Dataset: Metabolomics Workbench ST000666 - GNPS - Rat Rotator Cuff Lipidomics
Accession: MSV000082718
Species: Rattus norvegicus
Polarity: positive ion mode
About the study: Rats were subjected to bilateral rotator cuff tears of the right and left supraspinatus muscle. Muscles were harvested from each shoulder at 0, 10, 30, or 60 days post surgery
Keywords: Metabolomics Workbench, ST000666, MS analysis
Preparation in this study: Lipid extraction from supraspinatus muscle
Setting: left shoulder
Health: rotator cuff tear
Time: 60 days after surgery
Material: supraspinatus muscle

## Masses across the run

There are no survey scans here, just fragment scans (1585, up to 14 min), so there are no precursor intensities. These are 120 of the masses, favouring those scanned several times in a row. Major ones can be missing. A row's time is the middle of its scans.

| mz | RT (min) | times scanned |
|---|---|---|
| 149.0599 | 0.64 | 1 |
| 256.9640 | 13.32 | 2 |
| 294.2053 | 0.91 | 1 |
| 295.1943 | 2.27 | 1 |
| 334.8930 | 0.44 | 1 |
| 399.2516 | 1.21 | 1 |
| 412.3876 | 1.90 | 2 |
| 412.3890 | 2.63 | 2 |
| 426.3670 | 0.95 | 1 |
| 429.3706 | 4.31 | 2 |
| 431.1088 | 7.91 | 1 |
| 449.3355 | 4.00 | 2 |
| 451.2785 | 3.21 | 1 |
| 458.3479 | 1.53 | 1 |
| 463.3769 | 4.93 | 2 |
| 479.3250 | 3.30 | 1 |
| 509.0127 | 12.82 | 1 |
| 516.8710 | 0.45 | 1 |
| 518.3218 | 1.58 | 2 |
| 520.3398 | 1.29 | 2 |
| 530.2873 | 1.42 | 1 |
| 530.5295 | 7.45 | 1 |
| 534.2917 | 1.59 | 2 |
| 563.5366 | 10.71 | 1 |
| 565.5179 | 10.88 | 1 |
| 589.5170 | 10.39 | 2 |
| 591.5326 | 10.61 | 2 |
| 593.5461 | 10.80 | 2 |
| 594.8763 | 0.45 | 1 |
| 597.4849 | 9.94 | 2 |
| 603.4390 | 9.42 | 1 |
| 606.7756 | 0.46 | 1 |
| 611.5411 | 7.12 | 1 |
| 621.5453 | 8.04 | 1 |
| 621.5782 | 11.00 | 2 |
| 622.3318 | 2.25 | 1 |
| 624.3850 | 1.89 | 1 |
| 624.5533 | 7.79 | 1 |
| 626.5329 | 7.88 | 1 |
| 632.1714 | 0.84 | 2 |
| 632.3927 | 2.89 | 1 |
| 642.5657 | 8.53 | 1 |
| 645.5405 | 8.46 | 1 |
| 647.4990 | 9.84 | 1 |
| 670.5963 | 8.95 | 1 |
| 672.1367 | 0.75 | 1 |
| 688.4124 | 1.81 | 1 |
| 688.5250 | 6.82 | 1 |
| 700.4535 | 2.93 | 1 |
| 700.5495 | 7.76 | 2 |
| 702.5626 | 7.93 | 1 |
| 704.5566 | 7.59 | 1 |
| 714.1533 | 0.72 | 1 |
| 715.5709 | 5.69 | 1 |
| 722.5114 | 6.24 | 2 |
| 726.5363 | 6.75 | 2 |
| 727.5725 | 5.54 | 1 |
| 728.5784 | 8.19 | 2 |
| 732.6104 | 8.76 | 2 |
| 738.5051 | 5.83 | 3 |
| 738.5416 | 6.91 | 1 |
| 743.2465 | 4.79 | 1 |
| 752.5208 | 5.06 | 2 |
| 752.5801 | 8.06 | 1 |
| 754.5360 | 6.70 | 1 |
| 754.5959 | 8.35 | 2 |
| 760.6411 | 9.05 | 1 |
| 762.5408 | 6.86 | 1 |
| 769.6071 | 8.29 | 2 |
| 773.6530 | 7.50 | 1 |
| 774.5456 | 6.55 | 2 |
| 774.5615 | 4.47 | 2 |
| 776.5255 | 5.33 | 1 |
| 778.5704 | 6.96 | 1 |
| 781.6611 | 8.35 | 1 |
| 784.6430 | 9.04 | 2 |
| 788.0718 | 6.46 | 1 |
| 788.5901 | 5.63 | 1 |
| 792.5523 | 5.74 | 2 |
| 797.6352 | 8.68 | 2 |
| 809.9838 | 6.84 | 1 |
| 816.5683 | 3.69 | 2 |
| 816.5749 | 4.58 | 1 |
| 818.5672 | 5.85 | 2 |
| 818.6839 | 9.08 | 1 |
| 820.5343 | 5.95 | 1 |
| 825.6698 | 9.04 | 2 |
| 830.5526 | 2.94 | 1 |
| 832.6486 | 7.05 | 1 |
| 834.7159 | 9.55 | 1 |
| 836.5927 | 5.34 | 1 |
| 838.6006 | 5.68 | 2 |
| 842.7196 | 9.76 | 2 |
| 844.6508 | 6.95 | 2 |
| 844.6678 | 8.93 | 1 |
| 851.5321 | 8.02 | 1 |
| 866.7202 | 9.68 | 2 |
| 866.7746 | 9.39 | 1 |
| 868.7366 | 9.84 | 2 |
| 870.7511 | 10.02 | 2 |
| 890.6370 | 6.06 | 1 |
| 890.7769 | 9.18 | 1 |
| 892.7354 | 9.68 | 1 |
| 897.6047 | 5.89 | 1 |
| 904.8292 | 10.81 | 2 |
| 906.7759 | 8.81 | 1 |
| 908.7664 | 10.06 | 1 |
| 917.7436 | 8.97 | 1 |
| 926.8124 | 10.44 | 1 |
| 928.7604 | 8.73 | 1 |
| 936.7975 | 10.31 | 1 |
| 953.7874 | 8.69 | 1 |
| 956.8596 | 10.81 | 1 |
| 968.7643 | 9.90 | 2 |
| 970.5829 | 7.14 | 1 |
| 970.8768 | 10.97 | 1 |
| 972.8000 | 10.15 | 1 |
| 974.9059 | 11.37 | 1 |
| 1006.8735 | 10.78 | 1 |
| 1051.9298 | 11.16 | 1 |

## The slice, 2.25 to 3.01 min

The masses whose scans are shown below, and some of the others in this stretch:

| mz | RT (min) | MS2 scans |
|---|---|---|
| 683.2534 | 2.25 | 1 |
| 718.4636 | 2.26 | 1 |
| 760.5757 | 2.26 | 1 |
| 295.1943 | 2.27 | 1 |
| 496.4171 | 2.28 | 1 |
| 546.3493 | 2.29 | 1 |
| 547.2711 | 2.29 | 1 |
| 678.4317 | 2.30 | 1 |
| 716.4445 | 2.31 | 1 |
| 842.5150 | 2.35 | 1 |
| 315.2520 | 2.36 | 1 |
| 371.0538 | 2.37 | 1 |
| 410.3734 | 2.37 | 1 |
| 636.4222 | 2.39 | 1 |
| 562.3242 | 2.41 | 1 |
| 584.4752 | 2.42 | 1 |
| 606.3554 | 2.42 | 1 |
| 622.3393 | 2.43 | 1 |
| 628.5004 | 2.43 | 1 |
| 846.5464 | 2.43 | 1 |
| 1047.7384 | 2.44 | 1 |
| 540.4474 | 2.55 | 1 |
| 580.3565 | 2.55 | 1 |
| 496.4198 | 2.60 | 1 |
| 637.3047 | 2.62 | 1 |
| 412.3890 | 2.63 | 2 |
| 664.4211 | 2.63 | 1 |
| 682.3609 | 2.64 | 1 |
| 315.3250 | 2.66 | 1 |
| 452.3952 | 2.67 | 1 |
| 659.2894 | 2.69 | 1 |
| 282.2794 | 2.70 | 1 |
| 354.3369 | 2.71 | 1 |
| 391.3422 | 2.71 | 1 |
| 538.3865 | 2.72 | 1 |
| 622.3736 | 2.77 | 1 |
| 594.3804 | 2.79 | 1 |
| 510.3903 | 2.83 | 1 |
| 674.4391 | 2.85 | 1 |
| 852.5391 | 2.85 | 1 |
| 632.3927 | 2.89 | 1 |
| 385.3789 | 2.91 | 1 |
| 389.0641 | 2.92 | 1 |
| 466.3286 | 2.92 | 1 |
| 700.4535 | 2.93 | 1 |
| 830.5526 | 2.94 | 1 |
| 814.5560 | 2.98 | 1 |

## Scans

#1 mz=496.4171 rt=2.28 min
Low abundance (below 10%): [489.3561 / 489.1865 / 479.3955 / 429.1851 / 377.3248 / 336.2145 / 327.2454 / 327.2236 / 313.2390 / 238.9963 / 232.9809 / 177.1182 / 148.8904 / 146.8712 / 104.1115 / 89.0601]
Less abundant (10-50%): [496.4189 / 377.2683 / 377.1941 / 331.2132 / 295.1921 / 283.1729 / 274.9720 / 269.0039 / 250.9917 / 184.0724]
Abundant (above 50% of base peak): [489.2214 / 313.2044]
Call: Tentative composition C26H58NO7+. This spectrum alone may not be enough to confirm it. Some main peaks are unassigned, so the spectrum may be mixed.

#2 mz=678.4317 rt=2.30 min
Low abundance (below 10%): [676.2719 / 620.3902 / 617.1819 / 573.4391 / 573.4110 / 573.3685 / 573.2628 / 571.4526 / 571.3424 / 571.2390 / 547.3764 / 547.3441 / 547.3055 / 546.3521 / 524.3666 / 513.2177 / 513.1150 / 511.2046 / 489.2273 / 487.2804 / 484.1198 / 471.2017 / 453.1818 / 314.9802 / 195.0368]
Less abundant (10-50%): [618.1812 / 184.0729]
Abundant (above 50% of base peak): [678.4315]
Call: Tentative composition C34H65NO10P+.

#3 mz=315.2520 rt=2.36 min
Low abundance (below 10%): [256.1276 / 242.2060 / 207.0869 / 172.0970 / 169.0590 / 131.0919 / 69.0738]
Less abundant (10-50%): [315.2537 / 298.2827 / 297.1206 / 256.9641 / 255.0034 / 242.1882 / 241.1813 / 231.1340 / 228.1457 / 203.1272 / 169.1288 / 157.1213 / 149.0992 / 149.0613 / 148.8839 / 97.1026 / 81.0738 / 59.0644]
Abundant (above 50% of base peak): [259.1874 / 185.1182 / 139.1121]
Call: [M+H]+ of C18H34O4; best candidate, uncertain: Dibutyl sebacate, CCCCOC(=O)CCCCCCCCC(=O)OCCCC.

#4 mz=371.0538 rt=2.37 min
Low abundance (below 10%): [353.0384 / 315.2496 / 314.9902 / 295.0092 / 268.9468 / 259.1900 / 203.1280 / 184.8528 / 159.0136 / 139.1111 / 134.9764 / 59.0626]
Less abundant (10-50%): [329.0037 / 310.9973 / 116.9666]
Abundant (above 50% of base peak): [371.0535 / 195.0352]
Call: Likely metal adduct ion. (p = 0.78)

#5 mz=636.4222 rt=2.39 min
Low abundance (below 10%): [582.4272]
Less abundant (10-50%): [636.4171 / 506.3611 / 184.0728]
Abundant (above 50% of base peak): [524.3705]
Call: Formula candidates: C32H63NO9P+ 0.32. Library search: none.

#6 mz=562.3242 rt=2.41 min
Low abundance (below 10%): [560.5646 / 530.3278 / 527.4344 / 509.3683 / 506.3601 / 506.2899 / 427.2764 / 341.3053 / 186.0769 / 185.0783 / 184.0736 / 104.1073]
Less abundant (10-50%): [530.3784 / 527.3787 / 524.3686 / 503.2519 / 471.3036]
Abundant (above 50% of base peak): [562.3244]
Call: Precursor loses C3H9N to 503.2519. Small ions: 104.1073 C5H14NO+. No confident formula. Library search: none.

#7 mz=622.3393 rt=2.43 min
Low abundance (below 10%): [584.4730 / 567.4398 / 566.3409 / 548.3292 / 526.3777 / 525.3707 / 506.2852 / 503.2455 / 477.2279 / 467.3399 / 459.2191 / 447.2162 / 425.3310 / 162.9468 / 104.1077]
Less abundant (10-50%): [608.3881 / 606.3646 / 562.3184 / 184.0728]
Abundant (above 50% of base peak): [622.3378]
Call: Precursor loses C2H4O2 to 562.3184. Small ions: 104.1077 C5H14NO+. No confident formula. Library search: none.

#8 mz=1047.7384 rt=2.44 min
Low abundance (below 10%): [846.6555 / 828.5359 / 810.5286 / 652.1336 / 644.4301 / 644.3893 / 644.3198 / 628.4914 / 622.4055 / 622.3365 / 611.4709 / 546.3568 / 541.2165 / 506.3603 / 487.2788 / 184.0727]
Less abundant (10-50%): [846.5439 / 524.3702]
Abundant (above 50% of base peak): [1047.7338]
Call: Tentatively the lipid LPC 18:0 or its isomer PC O-18:0 (C26H54NO7P, [2M+H]+). Another ion of the same compound would help confirm this. (p = 0.62).
Fragment ions:
  184.0727 = C5H15NO4P+
  622.4055 = C31H61NO9P+
  628.4914 = C32H71NO8P+
  644.3198 = C24H56NO14P2+
  810.5286 = C37H82NO13P2+
  828.5359 = C37H84NO14P2+
  1047.7338 = precursor

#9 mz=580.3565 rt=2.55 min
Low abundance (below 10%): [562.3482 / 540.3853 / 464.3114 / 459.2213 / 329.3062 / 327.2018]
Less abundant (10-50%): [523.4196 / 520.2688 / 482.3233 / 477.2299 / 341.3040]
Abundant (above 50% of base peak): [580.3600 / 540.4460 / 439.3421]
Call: Tentative composition C28H55NO9P+. A better scan would help confirm this.

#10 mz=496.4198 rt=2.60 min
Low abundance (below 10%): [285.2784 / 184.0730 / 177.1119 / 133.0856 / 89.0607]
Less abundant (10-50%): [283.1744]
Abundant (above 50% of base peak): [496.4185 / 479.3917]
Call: Likely formula C26H54O7 ([M+NH4]+, ion C26H58NO7+). (p = 0.93). Class: Organooxygen compounds.
Fragment ions:
  283.1744 = C12H27O7+
  479.3917 = C26H55O7+ loss of NH3
  496.4185 = precursor

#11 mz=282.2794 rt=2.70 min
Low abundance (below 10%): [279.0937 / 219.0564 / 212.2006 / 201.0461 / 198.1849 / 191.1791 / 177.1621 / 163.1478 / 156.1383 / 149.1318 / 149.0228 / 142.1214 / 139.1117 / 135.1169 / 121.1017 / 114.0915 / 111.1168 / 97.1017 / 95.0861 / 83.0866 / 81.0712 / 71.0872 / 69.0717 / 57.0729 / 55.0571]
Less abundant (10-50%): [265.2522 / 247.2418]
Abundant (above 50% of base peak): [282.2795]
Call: Likely formula C18H35NO ([M+H]+, ion C18H36NO+). (p = 0.90). Class: Fatty Acyls.
Fragment ions:
  83.0866 = C6H11+ loss of C12H25NO
  95.0861 = C7H11+ loss of C11H25NO
  97.1017 = C7H13+ loss of C11H23NO
  111.1168 = C8H15+ loss of C10H21NO
  114.0915 = C6H12NO+ loss of C12H24
  121.1017 = C9H13+
  135.1169 = C10H15+
  139.1117 = C9H15O+ loss of C9H21N
  149.1318 = C11H17+
  156.1383 = C9H18NO+ loss of C9H18
  198.1849 = C12H24NO+ loss of C6H12
  212.2006 = C13H26NO+ loss of C5H10
  247.2418 = C18H31+ loss of H2O + NH3
  265.2522 = C18H33O+ loss of NH3
  282.2795 = precursor

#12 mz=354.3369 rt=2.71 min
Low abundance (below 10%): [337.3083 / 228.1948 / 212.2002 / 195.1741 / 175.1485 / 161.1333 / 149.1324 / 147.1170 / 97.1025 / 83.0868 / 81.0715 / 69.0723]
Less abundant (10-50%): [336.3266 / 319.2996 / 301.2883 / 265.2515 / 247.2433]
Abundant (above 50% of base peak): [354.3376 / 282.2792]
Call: Composition C22H44NO2+; not identified further. (p = 0.99).
Fragment ions:
  212.2002 = C13H26NO+ loss of C9H18O
  228.1948 = C13H26NO2+ loss of C9H18
  265.2515 = C18H33O+ loss of C4H11NO
  282.2792 = C18H36NO+ loss of C4H8O
  301.2883 = C22H37+ loss of 2 H2O + NH3
  319.2996 = C22H39O+ loss of H2O + NH3
  336.3266 = C22H42NO+ loss of H2O
  337.3083 = C22H41O2+ loss of NH3
  354.3376 = precursor

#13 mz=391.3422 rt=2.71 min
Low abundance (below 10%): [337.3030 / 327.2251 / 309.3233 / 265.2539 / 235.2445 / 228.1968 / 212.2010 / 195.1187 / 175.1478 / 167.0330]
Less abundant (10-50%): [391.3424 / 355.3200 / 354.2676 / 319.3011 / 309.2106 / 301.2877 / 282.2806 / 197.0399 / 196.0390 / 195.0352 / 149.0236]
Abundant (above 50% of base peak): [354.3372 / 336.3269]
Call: Formula candidates: C23H43N4O+ 0.10. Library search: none.

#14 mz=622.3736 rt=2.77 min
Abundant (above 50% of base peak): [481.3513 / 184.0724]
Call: Composition C30H57NO10P+; not identified further. (p = 0.99). Class: Glycerophospholipids.
Fragment ions:
  184.0724 = C5H15NO4P+
  481.3513 = C28H49O6+ loss of C2H8NO4P

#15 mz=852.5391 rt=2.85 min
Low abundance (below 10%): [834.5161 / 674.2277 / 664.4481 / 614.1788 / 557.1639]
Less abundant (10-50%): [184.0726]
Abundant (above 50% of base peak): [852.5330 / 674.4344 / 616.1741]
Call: Tentative composition C44H80NNaO11P+. Another ion of the same compound would help confirm this. (p = 0.51).
Fragment ions:
  674.4344 = C33H66NNaO9P+ loss of C11H14O2
  852.5330 = precursor

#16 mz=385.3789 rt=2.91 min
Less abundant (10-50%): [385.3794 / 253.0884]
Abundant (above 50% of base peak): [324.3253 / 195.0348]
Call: Tentative composition C23H49N2O2+. A better scan would help confirm this. Some main peaks are unassigned, so the spectrum may be mixed.

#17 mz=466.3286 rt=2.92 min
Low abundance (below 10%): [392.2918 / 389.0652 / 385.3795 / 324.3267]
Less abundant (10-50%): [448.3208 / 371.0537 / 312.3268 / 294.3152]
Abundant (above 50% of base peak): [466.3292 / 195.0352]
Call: Tentative composition C23H49NO6P+.

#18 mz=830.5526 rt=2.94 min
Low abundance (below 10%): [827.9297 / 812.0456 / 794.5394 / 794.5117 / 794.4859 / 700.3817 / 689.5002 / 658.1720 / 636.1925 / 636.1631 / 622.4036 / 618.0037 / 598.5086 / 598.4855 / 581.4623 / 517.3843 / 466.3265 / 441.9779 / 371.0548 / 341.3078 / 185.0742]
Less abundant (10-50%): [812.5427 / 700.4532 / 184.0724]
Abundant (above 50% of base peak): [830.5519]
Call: Tentative composition C44H81NO11P+. (p = 0.88).
Fragment ions:
  184.0724 = C5H15NO4P+
  466.3265 = C23H49NO6P+
  517.3843 = C32H54O3P+
  598.4855 = C38H64NO4+
  622.4036 = C31H61NO9P+
  700.4532 = C37H67NO9P+ loss of C7H14O2
  812.5427 = C44H79NO10P+ loss of H2O
  830.5519 = precursor

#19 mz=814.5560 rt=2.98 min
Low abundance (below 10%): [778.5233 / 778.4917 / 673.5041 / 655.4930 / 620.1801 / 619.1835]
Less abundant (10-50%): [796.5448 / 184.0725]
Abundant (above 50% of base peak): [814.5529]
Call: Tentative composition C44H81NO10P+. (p = 0.83). Class: Glycerophospholipids.
Fragment ions:
  184.0725 = C5H15NO4P+
  796.5448 = C44H79NO9P+ loss of H2O
  814.5529 = precursor

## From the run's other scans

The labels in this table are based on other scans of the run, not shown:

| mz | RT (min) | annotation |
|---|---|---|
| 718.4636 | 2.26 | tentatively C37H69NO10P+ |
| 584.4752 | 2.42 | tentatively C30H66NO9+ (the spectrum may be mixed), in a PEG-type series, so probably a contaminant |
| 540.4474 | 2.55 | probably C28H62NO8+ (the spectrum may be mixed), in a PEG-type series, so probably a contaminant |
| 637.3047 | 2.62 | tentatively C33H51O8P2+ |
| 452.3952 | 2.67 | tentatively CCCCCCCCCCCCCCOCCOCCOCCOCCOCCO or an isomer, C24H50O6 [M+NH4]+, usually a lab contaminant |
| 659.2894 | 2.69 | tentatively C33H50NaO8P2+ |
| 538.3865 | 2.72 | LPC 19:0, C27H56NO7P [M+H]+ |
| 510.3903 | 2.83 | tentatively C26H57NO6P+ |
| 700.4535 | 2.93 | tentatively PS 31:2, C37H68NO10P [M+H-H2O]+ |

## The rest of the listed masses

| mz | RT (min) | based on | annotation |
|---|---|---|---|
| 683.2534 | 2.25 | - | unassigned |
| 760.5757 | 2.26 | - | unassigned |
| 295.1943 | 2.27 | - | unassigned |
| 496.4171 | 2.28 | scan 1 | tentatively C26H58NO7+ (the spectrum may be mixed) |
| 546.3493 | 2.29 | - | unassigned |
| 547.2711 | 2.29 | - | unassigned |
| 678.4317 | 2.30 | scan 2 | tentatively C34H65NO10P+ |
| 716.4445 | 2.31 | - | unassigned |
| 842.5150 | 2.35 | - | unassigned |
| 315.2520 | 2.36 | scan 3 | tentatively Dibutyl sebacate, C18H34O4 [M+H]+, usually a lab contaminant |
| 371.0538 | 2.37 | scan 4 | probably a metal adduct ion |
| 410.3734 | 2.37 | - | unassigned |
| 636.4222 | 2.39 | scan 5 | unassigned |
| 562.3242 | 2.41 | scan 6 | unassigned |
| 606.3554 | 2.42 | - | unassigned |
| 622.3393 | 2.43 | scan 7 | unassigned |
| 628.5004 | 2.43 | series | probably a PEG-type polymer or detergent, one of a series 44.026 Da apart in neutral mass |
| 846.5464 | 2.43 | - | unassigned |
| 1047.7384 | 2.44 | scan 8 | tentatively LPC 18:0 or its isomer PC O-18:0, C26H54NO7P [2M+H]+ |
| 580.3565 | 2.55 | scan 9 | tentatively C28H55NO9P+ |
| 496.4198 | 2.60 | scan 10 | probably C26H54O7 [M+NH4]+, in a PEG-type series, so probably a contaminant |
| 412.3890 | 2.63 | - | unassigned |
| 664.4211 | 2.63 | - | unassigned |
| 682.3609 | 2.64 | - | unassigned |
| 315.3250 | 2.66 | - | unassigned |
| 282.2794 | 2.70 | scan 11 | probably C18H35NO [M+H]+ |
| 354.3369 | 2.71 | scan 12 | C22H44NO2+ |
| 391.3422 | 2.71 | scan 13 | unassigned |
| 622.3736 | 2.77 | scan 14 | C30H57NO10P+ |
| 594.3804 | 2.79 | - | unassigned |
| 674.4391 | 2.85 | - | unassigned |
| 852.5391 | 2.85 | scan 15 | tentatively C44H80NNaO11P+ |
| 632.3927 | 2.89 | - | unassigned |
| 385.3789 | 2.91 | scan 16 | tentatively C23H49N2O2+ (the spectrum may be mixed) |
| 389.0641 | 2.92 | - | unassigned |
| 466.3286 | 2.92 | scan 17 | tentatively C23H49NO6P+ |
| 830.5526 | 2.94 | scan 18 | tentatively C44H81NO11P+ |
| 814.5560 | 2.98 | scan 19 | tentatively C44H81NO10P+ |